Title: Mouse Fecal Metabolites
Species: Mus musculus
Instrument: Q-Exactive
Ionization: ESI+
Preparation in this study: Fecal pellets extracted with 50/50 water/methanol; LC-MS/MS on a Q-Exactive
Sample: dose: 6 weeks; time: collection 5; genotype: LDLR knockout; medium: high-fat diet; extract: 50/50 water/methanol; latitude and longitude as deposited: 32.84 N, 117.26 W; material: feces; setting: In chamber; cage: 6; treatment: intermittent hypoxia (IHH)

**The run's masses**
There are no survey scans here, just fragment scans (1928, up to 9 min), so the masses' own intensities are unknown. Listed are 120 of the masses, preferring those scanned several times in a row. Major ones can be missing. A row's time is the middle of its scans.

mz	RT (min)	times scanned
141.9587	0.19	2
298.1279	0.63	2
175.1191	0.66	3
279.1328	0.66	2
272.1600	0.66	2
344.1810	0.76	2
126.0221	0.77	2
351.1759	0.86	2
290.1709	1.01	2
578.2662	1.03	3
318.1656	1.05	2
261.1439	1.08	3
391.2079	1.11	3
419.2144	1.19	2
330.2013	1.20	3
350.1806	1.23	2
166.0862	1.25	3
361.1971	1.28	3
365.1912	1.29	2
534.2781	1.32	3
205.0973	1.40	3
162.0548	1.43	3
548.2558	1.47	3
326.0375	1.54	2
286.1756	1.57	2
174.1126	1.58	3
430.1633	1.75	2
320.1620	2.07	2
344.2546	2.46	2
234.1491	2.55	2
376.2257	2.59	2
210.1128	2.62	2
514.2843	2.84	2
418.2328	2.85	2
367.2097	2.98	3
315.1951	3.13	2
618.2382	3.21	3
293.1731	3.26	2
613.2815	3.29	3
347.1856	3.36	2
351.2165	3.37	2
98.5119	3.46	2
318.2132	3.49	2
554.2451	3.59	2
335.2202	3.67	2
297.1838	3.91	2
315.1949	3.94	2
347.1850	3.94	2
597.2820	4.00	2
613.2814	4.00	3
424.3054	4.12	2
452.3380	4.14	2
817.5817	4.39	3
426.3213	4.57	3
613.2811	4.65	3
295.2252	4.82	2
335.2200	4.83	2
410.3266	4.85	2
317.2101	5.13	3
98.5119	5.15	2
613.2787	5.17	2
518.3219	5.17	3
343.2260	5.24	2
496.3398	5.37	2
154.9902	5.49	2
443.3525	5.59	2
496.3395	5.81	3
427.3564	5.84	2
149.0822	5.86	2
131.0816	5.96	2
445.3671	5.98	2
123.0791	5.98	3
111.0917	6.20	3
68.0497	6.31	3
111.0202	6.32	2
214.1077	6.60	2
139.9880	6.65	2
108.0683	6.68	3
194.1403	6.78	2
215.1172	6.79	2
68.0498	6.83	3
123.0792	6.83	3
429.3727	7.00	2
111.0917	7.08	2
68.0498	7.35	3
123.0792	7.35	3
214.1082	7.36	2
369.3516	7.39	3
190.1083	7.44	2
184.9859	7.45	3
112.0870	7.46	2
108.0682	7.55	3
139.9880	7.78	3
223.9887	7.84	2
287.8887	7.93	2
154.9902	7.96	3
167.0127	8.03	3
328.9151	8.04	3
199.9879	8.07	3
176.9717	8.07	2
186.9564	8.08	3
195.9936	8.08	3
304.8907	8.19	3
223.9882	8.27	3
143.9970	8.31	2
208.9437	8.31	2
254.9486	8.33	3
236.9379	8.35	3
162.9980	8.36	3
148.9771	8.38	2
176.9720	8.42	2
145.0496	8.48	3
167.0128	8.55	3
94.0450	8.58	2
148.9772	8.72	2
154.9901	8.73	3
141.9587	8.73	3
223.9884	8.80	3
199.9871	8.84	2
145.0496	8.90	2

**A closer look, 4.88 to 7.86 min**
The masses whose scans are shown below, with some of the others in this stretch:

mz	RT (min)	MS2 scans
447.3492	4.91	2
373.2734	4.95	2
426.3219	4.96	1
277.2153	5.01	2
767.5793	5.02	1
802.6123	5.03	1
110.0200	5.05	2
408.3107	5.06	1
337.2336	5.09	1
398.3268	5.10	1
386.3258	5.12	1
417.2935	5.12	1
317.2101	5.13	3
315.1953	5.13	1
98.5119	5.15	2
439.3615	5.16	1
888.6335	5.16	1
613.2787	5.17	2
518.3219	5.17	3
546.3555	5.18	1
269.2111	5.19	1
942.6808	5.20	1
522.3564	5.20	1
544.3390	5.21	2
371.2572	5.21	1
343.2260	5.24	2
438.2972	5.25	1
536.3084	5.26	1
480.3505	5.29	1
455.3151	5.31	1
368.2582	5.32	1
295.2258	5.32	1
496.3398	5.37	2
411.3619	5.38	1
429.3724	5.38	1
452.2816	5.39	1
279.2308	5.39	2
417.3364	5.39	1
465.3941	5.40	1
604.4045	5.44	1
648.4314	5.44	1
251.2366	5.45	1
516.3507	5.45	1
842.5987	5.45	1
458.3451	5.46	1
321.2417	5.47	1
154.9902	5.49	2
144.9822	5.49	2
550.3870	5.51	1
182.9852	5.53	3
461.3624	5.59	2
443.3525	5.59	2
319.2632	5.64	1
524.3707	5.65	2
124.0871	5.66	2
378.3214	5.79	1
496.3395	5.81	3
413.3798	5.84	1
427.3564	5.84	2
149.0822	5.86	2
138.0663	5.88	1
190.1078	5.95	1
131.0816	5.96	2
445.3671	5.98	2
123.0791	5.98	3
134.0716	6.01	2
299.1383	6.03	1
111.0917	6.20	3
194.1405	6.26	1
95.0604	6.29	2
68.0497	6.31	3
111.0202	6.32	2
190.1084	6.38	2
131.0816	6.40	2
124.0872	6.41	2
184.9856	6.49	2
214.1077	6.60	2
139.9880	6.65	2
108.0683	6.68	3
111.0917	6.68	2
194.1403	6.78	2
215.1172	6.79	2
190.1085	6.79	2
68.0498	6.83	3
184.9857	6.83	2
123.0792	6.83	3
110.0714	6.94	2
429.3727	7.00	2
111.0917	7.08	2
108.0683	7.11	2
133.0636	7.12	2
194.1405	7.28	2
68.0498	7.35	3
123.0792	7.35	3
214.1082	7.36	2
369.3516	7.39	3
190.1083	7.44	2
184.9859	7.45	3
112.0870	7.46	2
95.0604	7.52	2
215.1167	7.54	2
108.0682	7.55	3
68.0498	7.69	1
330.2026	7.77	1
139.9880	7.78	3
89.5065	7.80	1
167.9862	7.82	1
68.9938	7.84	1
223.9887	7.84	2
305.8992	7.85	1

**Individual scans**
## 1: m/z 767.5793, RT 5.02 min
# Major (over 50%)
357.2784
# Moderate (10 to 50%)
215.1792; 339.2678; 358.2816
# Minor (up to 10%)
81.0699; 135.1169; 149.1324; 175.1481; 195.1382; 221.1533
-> Tentatively CC(CCC(=O)OC1CCC2(C)C(CCC3C2CC(O)C2(C)C(C(C)CCC(=O)O)CCC32)C1)C1CCC2C3CCC4CC(O)CCC4(C)C3CC(O)C12C or a related isomer (C48H78O7, [M+H]+). Estimated probability 0.51. Likely class: Steroids and steroid derivatives.
Peak assignments: 81.0699 C6H9+; 135.1169 C10H15+; 149.1324 C11H17+; 175.1481 C13H19+; 195.1382 C12H19O2+; 215.1792 C16H23+; 221.1533 C14H21O2+; 339.2678 C24H35O+; 357.2784 C24H37O2+

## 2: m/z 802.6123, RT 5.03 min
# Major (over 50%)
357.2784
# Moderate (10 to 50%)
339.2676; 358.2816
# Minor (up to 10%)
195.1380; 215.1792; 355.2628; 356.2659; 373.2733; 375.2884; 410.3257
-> Ion formula probably C48H84NO8+. Another ion of the same compound would help confirm this. Estimated probability 0.79.
Peak assignments: 195.1380 C12H19O2+; 215.1792 C16H23+; 339.2676 C24H35O+; 355.2628 C24H35O2+; 357.2784 C24H37O2+; 373.2733 C24H37O3+; 375.2884 C24H39O3+; 410.3257 C24H44NO4+

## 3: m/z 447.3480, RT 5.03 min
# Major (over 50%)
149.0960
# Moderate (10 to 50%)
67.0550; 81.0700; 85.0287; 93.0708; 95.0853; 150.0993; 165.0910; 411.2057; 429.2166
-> Ion formula C28H47O4+; adduct and structure open. This scan alone may not settle the call. Estimated probability 0.96.
Peak assignments: 67.0550 C5H7+; 81.0700 C6H9+; 85.0287 C4H5O2+; 93.0708 C7H9+; 95.0853 C7H11+; 149.0960 C10H13O+; 165.0910 C10H13O2+

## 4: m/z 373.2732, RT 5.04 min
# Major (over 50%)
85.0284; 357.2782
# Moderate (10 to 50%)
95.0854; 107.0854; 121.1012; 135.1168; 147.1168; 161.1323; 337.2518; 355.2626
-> C24H37O3+; most likely C24H40O5 as [M+H-2H2O]+. No structure assigned. Estimated probability 0.84. Likely class: Steroids and steroid derivatives.
Chance of each structure: cholic acid, CC(CCC(=O)O)C1CCC2C3C(O)CC4CC(O)CCC4(C)C3CC(O)C12C as [M+H-2H2O]+ (0.16); 3a,7k-chenodeoxy-cholic-acid, CC(CCC(=O)O)C1CCC2C3C(=O)CC4CC(O)CCC4(C)C3CCC12C as [M+H-H2O]+ (0.05); CC(CCC(=O)O)C1CCC2C3CC(=O)C4CC(O)CCC4(C)C3CCC12C as [M+H-H2O]+ (0.04); 3alpha,11beta,12beta-Trihydroxy-5beta-cholan-24-oic Acid, CC(CCC(=O)O)C1CCC2C3CCC4CC(O)CCC4(C)C3C(O)C(O)C12C as [M+H-2H2O]+ (0.04); Cygnocholic acid, CC(CCC(=O)O)C1CC(O)C2C3C(O)CC4CC(O)CCC4(C)C3CCC12C as [M+H-2H2O]+ (0.03); something else (0.68)
Peak assignments: 85.0284 C4H5O2+; 95.0854 C7H11+; 107.0854 C8H11+; 121.1012 C9H13+; 135.1168 C10H15+; 147.1168 C11H15+; 161.1323 C12H17+; 337.2518 C24H33O+ loss of 2 H2O; 355.2626 C24H35O2+ loss of H2O

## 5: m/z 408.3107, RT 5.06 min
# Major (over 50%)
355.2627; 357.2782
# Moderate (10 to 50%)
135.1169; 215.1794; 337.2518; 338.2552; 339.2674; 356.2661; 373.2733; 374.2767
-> Tentatively 7alpha-hydroxy-3-oxo-5beta-cholan-24-oate, CC(CCC(=O)O)C1CCC2C3C(O)CC4CC(=O)CCC4(C)C3CCC12C or a related isomer (C24H38O4, [M+NH4]+). Estimated probability 0.68. Likely class: Steroids and steroid derivatives.
Chance of each structure for C24H38O4 [M+NH4]+: 7alpha-hydroxy-3-oxo-5beta-cholan-24-oate, CC(CCC(=O)O)C1CCC2C3C(O)CC4CC(=O)CCC4(C)C3CCC12C (0.41); 12alpha-hydroxy-3-oxo-5beta-cholan-24-oate, CC(CCC(=O)O)C1CCC2C3CCC4CC(=O)CCC4(C)C3CC(O)C12C (0.24); 3beta-Hydroxy-11-oxo-5beta-cholan-24-oic Acid, CC(CCC(=O)O)C1CCC2C3CCC4CC(O)CCC4(C)C3C(=O)CC12C (0.06); CC(CCC(=O)O)C1CCC2C3CC(=O)C4CC(O)CCC4(C)C3CCC12C (0.05); something else (0.24)
Peak assignments: 135.1169 C10H15+; 215.1794 C16H23+ loss of C8H19NO4; 337.2518 C24H33O+; 355.2627 C24H35O2+ loss of 2 H2O + NH3; 373.2733 C24H37O3+ loss of H2O + NH3

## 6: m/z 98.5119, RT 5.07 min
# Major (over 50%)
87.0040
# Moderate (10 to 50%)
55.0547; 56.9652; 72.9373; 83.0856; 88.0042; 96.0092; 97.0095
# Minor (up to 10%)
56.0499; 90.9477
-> No annotation.

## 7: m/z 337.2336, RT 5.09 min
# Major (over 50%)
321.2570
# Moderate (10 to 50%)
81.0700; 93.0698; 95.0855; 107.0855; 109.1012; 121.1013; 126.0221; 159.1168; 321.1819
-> Ion formula C18H34NaO4+; adduct and structure open. Another ion of the same compound would help confirm this. Estimated probability 0.92.
Peak assignments: 81.0700 C6H9+; 93.0698 C7H9+; 95.0855 C7H11+; 107.0855 C8H11+; 109.1012 C8H13+; 121.1013 C9H13+; 159.1168 C12H15+

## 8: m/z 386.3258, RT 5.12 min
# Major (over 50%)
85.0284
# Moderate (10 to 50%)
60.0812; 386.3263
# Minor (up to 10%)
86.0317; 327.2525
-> Fragments are those of a acylcarnitine. Mass fits CAR 15:0, C22H43NO4, as [M+H]+.
Peak assignments: 60.0812 C3H10N+; 85.0284 C4H5O2+; 327.2525 C19H35O4+ loss of C3H9N; 386.3263 precursor

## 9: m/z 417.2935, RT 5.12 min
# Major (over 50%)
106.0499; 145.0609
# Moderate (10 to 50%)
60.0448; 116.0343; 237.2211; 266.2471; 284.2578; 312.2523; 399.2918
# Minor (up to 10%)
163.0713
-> C21H41N2O6+; most likely C21H40N2O6 as [M+H]+. No structure assigned. Estimated probability 0.81. Likely class: Carboxylic acids and derivatives. This scan alone may not settle the call.
Chance of each structure for C21H40N2O6 [M+H]+: CCCCCCCCCCCCCC(O)CC(=O)NCC(=O)NC(CO)C(=O)O (in silico) (0.12); CC(C)CCCCCCCCCCC(O)CC(=O)NCC(=O)NC(CO)C(=O)O (in silico) (0.05); something else (0.83)
Peak assignments: 60.0448 C2H6NO+; 106.0499 C3H8NO3+; 116.0343 C4H6NO3+; 145.0609 C5H9N2O3+; 163.0713 C5H11N2O4+; 237.2211 C16H29O+ loss of C5H12N2O5; 266.2471 C17H32NO+ loss of C4H9NO5; 284.2578 C17H34NO2+ loss of C4H7NO4; 312.2523 C18H34NO3+ loss of C3H7NO3

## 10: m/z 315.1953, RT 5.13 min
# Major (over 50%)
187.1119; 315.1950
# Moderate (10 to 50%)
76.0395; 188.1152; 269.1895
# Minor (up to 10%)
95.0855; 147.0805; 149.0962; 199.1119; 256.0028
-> Tentatively CC(C)c1ccc2c(c1)C(=O)CC1C(C)(C(=O)O)CCCC21C or a related isomer (C20H26O3, [M+H]+). Estimated probability 0.64. Likely class: Prenol lipids. This scan alone may not settle the call.
Chance of each structure for C20H26O3 [M+H]+: CC(C)c1ccc2c(c1)C(=O)CC1C(C)(C(=O)O)CCCC21C (0.47); CC(C)c1ccc2c(c1)C(=O)CC1C(C)(OC=O)CCCC21C (0.07); CC(C)c1ccc2c(c1)C(=O)CC1(C)C(C(=O)O)CCCC21C (0.05); something else (0.41)
Peak assignments: 95.0855 C7H11+; 147.0805 C10H11O+ loss of C10H16O2; 149.0962 C10H13O+ loss of C10H14O2; 187.1119 C13H15O+ loss of C7H12O2; 199.1119 C14H15O+ loss of C6H12O2; 269.1895 C19H25O+ loss of CH2O2; 315.1950 precursor

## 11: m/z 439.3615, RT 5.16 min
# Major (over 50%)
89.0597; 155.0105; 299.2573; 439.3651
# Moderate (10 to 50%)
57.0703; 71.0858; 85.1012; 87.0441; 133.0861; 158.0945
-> C24H47N4O3+; most likely C24H46N4O3 as [M+H]+. No structure assigned. Estimated probability 0.88. Likely class: Carboxylic acids and derivatives. This scan alone may not settle the call.
Peak assignments: 57.0703 C4H9+; 71.0858 C5H11+; 85.1012 C6H13+; 87.0441 C4H7O2+; 299.2573 C18H35O3+ loss of C6H12N4; 439.3651 precursor

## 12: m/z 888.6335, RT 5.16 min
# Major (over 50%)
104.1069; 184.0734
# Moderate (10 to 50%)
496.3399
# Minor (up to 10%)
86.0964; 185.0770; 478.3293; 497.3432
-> Ion formula probably C48H91NO11P+. This scan alone may not settle the call. Estimated probability 0.73.
Peak assignments: 86.0964 C5H12N+; 104.1069 C5H14NO+; 184.0734 C5H15NO4P+; 496.3399 C24H51NO7P+

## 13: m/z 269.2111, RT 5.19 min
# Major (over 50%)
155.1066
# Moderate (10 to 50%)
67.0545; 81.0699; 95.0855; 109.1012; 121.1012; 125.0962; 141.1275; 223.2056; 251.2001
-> A weak lead: FA 16:2;O, C16H28O3, [M+H]+. Estimated probability 0.55.
Peak assignments: 67.0545 C5H7+; 81.0699 C6H9+ loss of C10H20O3; 95.0855 C7H11+ loss of C9H18O3; 109.1012 C8H13+ loss of C8H16O3; 121.1012 C9H13+ loss of C7H16O3; 125.0962 C8H13O+ loss of C8H16O2; 141.1275 C9H17O+ loss of C7H12O2; 155.1066 C9H15O2+ loss of C7H14O; 223.2056 C15H27O+ loss of CH2O2; 251.2001 C16H27O2+ loss of H2O

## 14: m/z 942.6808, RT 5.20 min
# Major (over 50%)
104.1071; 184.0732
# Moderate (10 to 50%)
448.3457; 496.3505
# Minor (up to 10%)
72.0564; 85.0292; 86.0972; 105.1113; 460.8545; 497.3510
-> Fragments with one fitting formula: 104.1071 C5H14NO+, 86.0972 C5H12N+, 85.0292 C4H5O2+. Possible markers: 104.1071 (choline).

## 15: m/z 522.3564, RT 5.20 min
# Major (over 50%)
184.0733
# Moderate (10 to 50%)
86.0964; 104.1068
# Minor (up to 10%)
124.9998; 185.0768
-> [M+H]+ of LPC 18:1, C26H52NO7P (rule-based lipid annotation). The chain is known only by its carbons and double bonds.
Peak assignments: 86.0964 C5H12N+; 104.1068 C5H14NO+; 124.9998 C2H6O4P+; 184.0733 C5H15NO4P+

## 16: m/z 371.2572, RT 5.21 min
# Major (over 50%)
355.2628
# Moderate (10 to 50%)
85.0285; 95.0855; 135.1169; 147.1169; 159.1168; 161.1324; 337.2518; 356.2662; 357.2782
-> Ion formula probably C24H35O3+. Estimated probability 0.86.
Peak assignments: 85.0285 C4H5O2+; 95.0855 C7H11+; 135.1169 C10H15+; 147.1169 C11H15+; 159.1168 C12H15+; 161.1324 C12H17+

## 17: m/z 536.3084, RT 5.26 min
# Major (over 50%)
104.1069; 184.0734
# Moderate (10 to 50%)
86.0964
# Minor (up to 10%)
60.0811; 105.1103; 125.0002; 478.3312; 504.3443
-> Fragments with one fitting formula: 104.1069 C5H14NO+, 86.0964 C5H12N+, 60.0811 C3H10N+. Possible markers: 104.1069 (choline).

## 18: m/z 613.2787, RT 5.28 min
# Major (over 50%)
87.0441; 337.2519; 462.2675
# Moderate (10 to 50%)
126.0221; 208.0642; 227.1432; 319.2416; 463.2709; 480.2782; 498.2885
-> Ion formula probably C26H49N2O10S2+. Estimated probability 0.69.
Chance of each structure for C26H45NO10S2 [M+NH4]+: 3-Sulfocholyltaurine, CC(CCC(=O)NCCS(=O)(=O)O)C1CCC2C3C(O)CC4CC(OS(=O)(=O)O)CCC4(C)C3CC(O)C12C (0.17); CC(CCC(=O)NCCS(=O)(=O)O)C1CCC2C3C(OS(=O)(=O)O)C(O)C4CC(O)CCC4(C)C3CCC12C (0.05); CC(CCC(=O)NCCS(=O)(=O)O)C1CCC2C3C(OS(=O)(=O)O)CC4CC(O)CCC4(C)C3CC(O)C12C (0.05); something else (0.73)
Peak assignments: 87.0441 C4H7O2+; 126.0221 C2H8NO3S+; 208.0642 C7H14NO4S+; 227.1432 C16H19O+; 498.2885 C23H48NO6S2+ loss of C3HNO4

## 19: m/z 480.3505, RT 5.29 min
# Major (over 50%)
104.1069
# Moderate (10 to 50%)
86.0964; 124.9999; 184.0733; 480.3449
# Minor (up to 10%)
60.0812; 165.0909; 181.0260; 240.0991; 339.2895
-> Fragments with one fitting formula: 104.1069 C5H14NO+, 86.0964 C5H12N+, 60.0812 C3H10N+. Possible markers: 104.1069 (choline).

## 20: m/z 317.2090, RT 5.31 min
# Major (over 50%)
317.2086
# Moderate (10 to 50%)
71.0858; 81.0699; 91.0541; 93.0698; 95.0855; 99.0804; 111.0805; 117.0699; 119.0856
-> C18H30NaO3+; most likely C18H30O3 as [M+Na]+. No structure assigned. Estimated probability 0.75.
Peak assignments: 71.0858 C5H11+; 81.0699 C6H9+; 91.0541 C7H7+; 93.0698 C7H9+; 95.0855 C7H11+; 99.0804 C6H11O+; 111.0805 C7H11O+; 117.0699 C9H9+; 119.0856 C9H11+ loss of C9H19NaO3; 317.2086 precursor

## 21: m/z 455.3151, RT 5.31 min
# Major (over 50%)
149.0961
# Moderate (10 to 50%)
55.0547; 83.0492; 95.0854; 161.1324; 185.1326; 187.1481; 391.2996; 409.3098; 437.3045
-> Neutral losses: H2O to 437.3045, CH2O2 to 409.3098, CH2O2 + H2O to 391.2996. Fragments with one fitting formula: 161.1324 C12H17+, 95.0854 C7H11+, 55.0547 C4H7+.

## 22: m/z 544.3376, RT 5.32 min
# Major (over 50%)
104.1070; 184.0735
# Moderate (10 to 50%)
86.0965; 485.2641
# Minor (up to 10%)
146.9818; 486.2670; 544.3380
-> Appears at about the same time as scan 15, and the two masses fit one molecule, C26H52NO7P, as [M+H]+ there and [M+Na]+ here. The ion is then C26H52NNaO7P+.
Peak assignments: 86.0965 C5H12N+; 104.1070 C5H14NO+; 146.9818 C2H5NaO4P+; 485.2641 C23H43NaO7P+ loss of C3H9N; 544.3380 precursor

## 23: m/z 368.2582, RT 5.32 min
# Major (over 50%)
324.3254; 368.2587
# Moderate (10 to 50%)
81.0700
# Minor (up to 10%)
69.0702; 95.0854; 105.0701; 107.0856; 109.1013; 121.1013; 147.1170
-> Fragments with one fitting formula: 147.1170 C11H15+, 121.1013 C9H13+, 109.1013 C8H13+, 107.0856 C8H11+, 105.0701 C8H9+, 95.0854 C7H11+, 81.0700 C6H9+, 69.0702 C5H9+.

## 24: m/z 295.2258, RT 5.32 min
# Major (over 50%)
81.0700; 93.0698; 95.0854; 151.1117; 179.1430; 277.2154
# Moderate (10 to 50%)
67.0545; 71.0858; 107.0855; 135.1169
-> C18H31O3+; most likely C18H30O3 as [M+H]+. No structure assigned. Estimated probability 0.99. Likely class: Fatty Acyls.
Peak assignments: 67.0545 C5H7+; 71.0858 C5H11+; 81.0700 C6H9+; 93.0698 C7H9+; 95.0854 C7H11+; 107.0855 C8H11+ loss of C10H20O3; 135.1169 C10H15+ loss of C8H16O3; 151.1117 C10H15O+ loss of C8H16O2; 179.1430 C12H19O+ loss of C6H12O2; 277.2154 C18H29O2+ loss of H2O

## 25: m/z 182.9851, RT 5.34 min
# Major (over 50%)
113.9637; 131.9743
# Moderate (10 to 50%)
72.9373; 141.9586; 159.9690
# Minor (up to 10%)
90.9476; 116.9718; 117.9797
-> Likely inorganic or metal-containing ion. Estimated probability 0.80.

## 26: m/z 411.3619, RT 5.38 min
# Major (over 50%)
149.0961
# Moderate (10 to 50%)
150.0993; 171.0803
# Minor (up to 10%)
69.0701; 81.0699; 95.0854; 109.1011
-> C29H47O+; most likely C29H46O as [M+H]+. No structure assigned. Estimated probability 0.81. Likely class: Prenol lipids.
Chance of each structure for C29H46O [M+H]+: CC(C)=CCCC(C)CCCC(C)=CCCC1(C)CCc2cc(C)c(C)c(C)c2O1 (0.13); CC(C)=CCCC(C)=CCCC(C)CCCC1(C)CCc2c(C)cc(C)c(C)c2O1 (in silico) (0.07); something else (0.80)
Peak assignments: 69.0701 C5H9+; 81.0699 C6H9+; 95.0854 C7H11+; 109.1011 C8H13+; 149.0961 C10H13O+; 171.0803 C12H11O+

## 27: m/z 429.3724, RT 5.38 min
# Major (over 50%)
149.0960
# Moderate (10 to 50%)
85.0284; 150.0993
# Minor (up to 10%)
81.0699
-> C29H49O2+; most likely C29H48O2 as [M+H]+. No structure assigned. Estimated probability 0.71. Likely class: Prenol lipids.
Chance of each structure for C29H48O2 [M+H]+: CC(=CCCC(C)CCCC1(C)CCc2c(C)c(O)c(C)c(C)c2O1)CCCC(C)C (0.10); Cc1cc(C)c2c(c1C)OC(C)(CCCC(C)CCCC(C)CCCC1(C)CO1)CC2 (in silico) (0.03); something else (0.87)
Peak assignments: 81.0699 C6H9+; 85.0284 C4H5O2+; 149.0960 C10H13O+

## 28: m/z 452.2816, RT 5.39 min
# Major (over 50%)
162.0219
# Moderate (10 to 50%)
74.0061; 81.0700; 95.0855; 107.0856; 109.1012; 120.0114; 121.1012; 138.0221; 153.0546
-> [M+H]+ of C25H41NO4S; best candidate, uncertain: CC(=O)NC(CS(=O)CC=C(C)CCC=C(C)CCC=C(C)CCC=C(C)C)C(=O)O. Estimated probability 0.51.
Chance of each structure for C25H41NO4S [M+H]+: CC(=O)NC(CS(=O)CC=C(C)CCC=C(C)CCC=C(C)CCC=C(C)C)C(=O)O (0.51); something else (0.49)
Peak assignments: 74.0061 C2H4NS+; 81.0700 C6H9+; 95.0855 C7H11+; 107.0856 C8H11+; 109.1012 C8H13+; 120.0114 C3H6NO2S+; 121.1012 C9H13+; 138.0221 C3H8NO3S+; 153.0546 C8H9O3+; 162.0219 C5H8NO3S+

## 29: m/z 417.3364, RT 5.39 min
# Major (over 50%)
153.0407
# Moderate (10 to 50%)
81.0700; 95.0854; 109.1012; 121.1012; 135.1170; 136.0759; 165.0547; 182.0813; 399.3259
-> Ion formula C27H45O3+; adduct and structure open.

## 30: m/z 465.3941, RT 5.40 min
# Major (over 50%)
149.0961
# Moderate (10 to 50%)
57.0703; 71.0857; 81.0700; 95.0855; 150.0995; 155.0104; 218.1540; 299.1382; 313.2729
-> Fragments with one fitting formula: 95.0855 C7H11+, 81.0700 C6H9+, 71.0857 C5H11+, 57.0703 C4H9+. Formula candidates: C29H53O4+ 0.24.

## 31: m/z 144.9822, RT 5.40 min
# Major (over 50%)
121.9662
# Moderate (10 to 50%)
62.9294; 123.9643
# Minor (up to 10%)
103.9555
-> Likely inorganic or metal-containing ion. Estimated probability 0.80.

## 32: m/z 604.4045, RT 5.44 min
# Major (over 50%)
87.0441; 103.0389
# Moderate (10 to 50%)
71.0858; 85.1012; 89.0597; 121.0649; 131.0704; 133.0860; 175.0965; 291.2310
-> Tentatively CCCCCCCCCc1ccc(OCCOCCOCCOCCOCCOCCOCCOCC(=O)O)cc1 or a related isomer (C31H54O10, [M+NH4]+). Estimated probability 0.52. Likely class: Phenol ethers.
Chance of each structure for C31H54O10 [M+NH4]+: CCCCCCCCCc1ccc(OCCOCCOCCOCCOCCOCCOCCOCC(=O)O)cc1 (0.39); CCC(C)CCC(CC)c1ccc(OCCOCCOCCOCCOCCOCCOCCOCC(=O)O)cc1 (0.05); CCCCCCC(C)(C)c1ccc(OCCOCCOCCOCCOCCOCCOCCOCC(=O)O)cc1 (in silico) (0.03); something else (0.53)
Peak assignments: 71.0858 C5H11+; 85.1012 C6H13+; 87.0441 C4H7O2+; 89.0597 C4H9O2+; 103.0389 C4H7O3+; 121.0649 C8H9O+; 131.0704 C6H11O3+; 133.0860 C6H13O3+; 175.0965 C8H15O4+; 291.2310 C19H31O2+

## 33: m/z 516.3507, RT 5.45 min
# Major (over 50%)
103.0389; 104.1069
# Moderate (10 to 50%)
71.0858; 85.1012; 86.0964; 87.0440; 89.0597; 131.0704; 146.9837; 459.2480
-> Ion formula probably C27H50NO8+. Estimated probability 0.78.
Peak assignments: 71.0858 C5H11+; 85.1012 C6H13+; 87.0440 C4H7O2+; 103.0389 C4H7O3+; 131.0704 C6H11O3+

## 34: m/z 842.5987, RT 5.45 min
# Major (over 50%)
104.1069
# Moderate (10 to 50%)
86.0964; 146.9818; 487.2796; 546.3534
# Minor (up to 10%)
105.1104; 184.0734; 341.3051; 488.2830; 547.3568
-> Fragments with one fitting formula: 104.1069 C5H14NO+, 86.0964 C5H12N+. Possible markers: 104.1069 (choline).

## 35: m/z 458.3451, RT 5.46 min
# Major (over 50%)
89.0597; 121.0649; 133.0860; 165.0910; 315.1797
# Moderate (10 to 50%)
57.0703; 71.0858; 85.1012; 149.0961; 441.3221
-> C25H48NO6+; most likely C25H44O6 as [M+NH4]+. No structure assigned. Estimated probability 0.95. Likely class: Benzene and substituted derivatives.
Chance of each structure for C25H44O6 [M+NH4]+: CCCCCCC(C)(C)c1ccc(OCCOCCOCCOCCOCCO)cc1 (0.28); CCCCCCCCCc1ccc(OCCOCCOCCOCCOCCO)cc1 (0.14); something else (0.58)
Peak assignments: 57.0703 C4H9+; 71.0858 C5H11+; 85.1012 C6H13+; 121.0649 C8H9O+; 149.0961 C10H13O+; 165.0910 C10H13O2+; 315.1797 C16H27O6+ loss of C9H21N; 441.3221 C25H45O6+ loss of NH3

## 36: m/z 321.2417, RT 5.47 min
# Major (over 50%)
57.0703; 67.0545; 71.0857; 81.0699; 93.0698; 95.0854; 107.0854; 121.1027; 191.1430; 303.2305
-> Ion formula probably C18H34NaO3+. Another ion of the same compound would help confirm this. Estimated probability 0.76.
Peak assignments: 57.0703 C4H9+; 67.0545 C5H7+; 71.0857 C5H11+; 81.0699 C6H9+; 93.0698 C7H9+; 95.0854 C7H11+; 107.0854 C8H11+; 303.2305 C18H32NaO2+ loss of H2O

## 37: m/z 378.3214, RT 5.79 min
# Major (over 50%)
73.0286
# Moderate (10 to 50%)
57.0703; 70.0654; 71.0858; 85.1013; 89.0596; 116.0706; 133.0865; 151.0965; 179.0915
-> Ion formula probably C20H44NO5+. Estimated probability 0.76.
Peak assignments: 57.0703 C4H9+; 71.0858 C5H11+; 73.0286 C3H5O2+; 85.1013 C6H13+; 151.0965 C6H15O4+; 179.0915 C7H15O5+ loss of C13H29N

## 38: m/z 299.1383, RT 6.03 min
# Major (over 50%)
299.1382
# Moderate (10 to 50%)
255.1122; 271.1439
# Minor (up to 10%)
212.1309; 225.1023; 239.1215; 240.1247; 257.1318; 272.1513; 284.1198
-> Ion formula probably C17H19N2O3+. Estimated probability 0.52.
Peak assignments: 225.1023 C14H13N2O+ loss of C3H6O2; 255.1122 C15H15N2O2+ loss of C2H4O; 271.1439 C16H19N2O2+ loss of CO; 299.1382 precursor

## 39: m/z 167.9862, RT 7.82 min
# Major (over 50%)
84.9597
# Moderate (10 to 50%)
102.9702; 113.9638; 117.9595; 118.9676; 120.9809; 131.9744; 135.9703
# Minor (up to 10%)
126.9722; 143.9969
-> Likely inorganic or metal-containing ion. Estimated probability 0.80.

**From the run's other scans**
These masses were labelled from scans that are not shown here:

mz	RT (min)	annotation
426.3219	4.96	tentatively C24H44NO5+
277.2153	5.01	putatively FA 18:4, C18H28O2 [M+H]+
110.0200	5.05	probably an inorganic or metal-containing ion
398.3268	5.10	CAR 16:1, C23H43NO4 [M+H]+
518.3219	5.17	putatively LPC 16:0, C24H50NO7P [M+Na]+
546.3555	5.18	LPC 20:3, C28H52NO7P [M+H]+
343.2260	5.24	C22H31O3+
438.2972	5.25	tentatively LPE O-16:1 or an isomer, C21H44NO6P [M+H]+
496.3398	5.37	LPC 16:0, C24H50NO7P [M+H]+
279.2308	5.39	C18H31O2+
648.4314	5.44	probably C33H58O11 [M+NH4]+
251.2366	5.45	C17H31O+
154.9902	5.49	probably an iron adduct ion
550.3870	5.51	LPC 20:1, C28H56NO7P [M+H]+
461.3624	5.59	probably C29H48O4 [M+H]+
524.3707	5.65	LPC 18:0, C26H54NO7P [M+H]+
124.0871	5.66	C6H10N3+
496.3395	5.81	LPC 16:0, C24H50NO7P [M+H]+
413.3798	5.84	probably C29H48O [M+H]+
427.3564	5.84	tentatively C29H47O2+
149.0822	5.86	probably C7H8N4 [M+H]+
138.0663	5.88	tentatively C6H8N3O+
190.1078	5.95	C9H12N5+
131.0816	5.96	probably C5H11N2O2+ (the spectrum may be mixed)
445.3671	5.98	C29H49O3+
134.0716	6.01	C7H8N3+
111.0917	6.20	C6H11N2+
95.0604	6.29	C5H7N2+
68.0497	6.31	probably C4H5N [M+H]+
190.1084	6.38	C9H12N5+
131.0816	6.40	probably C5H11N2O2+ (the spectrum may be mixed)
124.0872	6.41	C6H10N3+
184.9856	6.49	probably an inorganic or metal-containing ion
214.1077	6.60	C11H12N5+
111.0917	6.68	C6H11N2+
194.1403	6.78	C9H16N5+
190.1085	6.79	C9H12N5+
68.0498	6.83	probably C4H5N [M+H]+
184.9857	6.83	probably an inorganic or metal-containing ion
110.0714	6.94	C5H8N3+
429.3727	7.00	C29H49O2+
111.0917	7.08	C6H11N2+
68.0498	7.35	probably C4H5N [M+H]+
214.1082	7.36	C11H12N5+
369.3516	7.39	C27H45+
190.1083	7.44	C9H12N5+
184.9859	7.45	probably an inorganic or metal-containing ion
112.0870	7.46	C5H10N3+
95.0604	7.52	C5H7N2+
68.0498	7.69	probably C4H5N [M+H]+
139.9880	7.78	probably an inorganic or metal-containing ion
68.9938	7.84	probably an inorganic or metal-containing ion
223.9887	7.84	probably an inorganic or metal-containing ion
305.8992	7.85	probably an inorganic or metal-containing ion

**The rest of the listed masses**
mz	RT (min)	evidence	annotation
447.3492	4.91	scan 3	probably C28H47O4+
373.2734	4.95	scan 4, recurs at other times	probably C24H40O5 [M+H-2H2O]+ (perhaps background, or a peak's tail)
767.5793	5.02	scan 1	tentatively CC(CCC(=O)OC1CCC2(C)C(CCC3C2CC(O)C2(C)C(C(C)CCC(=O)O)CCC32)C1)C1CCC2C3CCC4CC(O)CCC4(C)C3CC(O)C12C or an isomer, C48H78O7 [M+H]+
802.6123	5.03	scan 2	tentatively C48H84NO8+
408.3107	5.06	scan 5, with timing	tentatively 7alpha-hydroxy-3-oxo-5beta-cholan-24-oate or an isomer, C24H38O4 [M+NH4]+, though it may just be [M+Na]+ of the molecule that gives 386.3258 (CAR 15:0)
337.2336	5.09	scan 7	probably C18H34NaO4+
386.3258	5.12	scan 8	CAR 15:0, C22H43NO4 [M+H]+
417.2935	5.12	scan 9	probably C21H40N2O6 [M+H]+
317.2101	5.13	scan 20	probably C18H30O3 [M+Na]+
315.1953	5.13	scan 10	tentatively CC(C)c1ccc2c(c1)C(=O)CC1C(C)(C(=O)O)CCCC21C or an isomer, C20H26O3 [M+H]+
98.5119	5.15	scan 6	no label
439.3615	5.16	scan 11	probably C24H46N4O3 [M+H]+
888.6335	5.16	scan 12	tentatively C48H91NO11P+
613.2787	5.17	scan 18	tentatively C26H49N2O10S2+
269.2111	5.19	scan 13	tentatively FA 16:2;O, C16H28O3 [M+H]+
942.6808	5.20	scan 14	no label
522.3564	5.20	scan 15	LPC 18:1, C26H52NO7P [M+H]+
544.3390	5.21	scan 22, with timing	probably [M+Na]+ of the molecule that gives 522.3564 (LPC 18:1)
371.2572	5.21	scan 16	tentatively C24H35O3+
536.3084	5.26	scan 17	no label
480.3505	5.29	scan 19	no label
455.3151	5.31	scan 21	no label
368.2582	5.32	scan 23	no label
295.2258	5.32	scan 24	probably C18H30O3 [M+H]+
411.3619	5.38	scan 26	probably C29H46O [M+H]+
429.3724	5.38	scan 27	probably C29H48O2 [M+H]+
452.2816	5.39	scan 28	tentatively CC(=O)NC(CS(=O)CC=C(C)CCC=C(C)CCC=C(C)CCC=C(C)C)C(=O)O, C25H41NO4S [M+H]+
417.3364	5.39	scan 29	probably C27H45O3+
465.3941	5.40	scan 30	no label
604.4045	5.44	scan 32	tentatively CCCCCCCCCc1ccc(OCCOCCOCCOCCOCCOCCOCCOCC(=O)O)cc1 or an isomer, C31H54O10 [M+NH4]+, usually a lab contaminant
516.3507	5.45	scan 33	tentatively C27H50NO8+
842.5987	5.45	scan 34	no label
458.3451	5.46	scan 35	probably C25H44O6 [M+NH4]+
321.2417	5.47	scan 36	tentatively C18H34NaO3+
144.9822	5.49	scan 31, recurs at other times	probably an inorganic or metal-containing ion (perhaps background, or a peak's tail)
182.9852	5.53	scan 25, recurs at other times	probably an inorganic or metal-containing ion (perhaps background, or a peak's tail)
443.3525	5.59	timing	probably [M+H-H2O]+ of the molecule that gives 461.3624 (C29H48O4)
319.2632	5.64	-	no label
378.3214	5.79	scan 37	tentatively C20H44NO5+
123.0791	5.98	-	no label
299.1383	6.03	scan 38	tentatively C17H19N2O3+
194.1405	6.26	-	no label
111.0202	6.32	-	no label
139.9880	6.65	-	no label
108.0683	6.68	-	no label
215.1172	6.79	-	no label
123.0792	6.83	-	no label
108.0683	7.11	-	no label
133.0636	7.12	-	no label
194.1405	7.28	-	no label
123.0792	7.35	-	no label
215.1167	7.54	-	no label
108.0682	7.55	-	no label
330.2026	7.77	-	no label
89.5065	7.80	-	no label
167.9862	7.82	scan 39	probably an inorganic or metal-containing ion

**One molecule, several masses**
- At 5.20 min, 2 masses probably come from one molecule, LPC 18:1 (C26H52NO7P): 522.3564 [M+H]+ and 544.3390 [M+Na]+.
- At 5.59 min, 2 masses probably come from one molecule, C29H48O4: 461.3624 [M+H]+ and 443.3525 [M+H-H2O]+.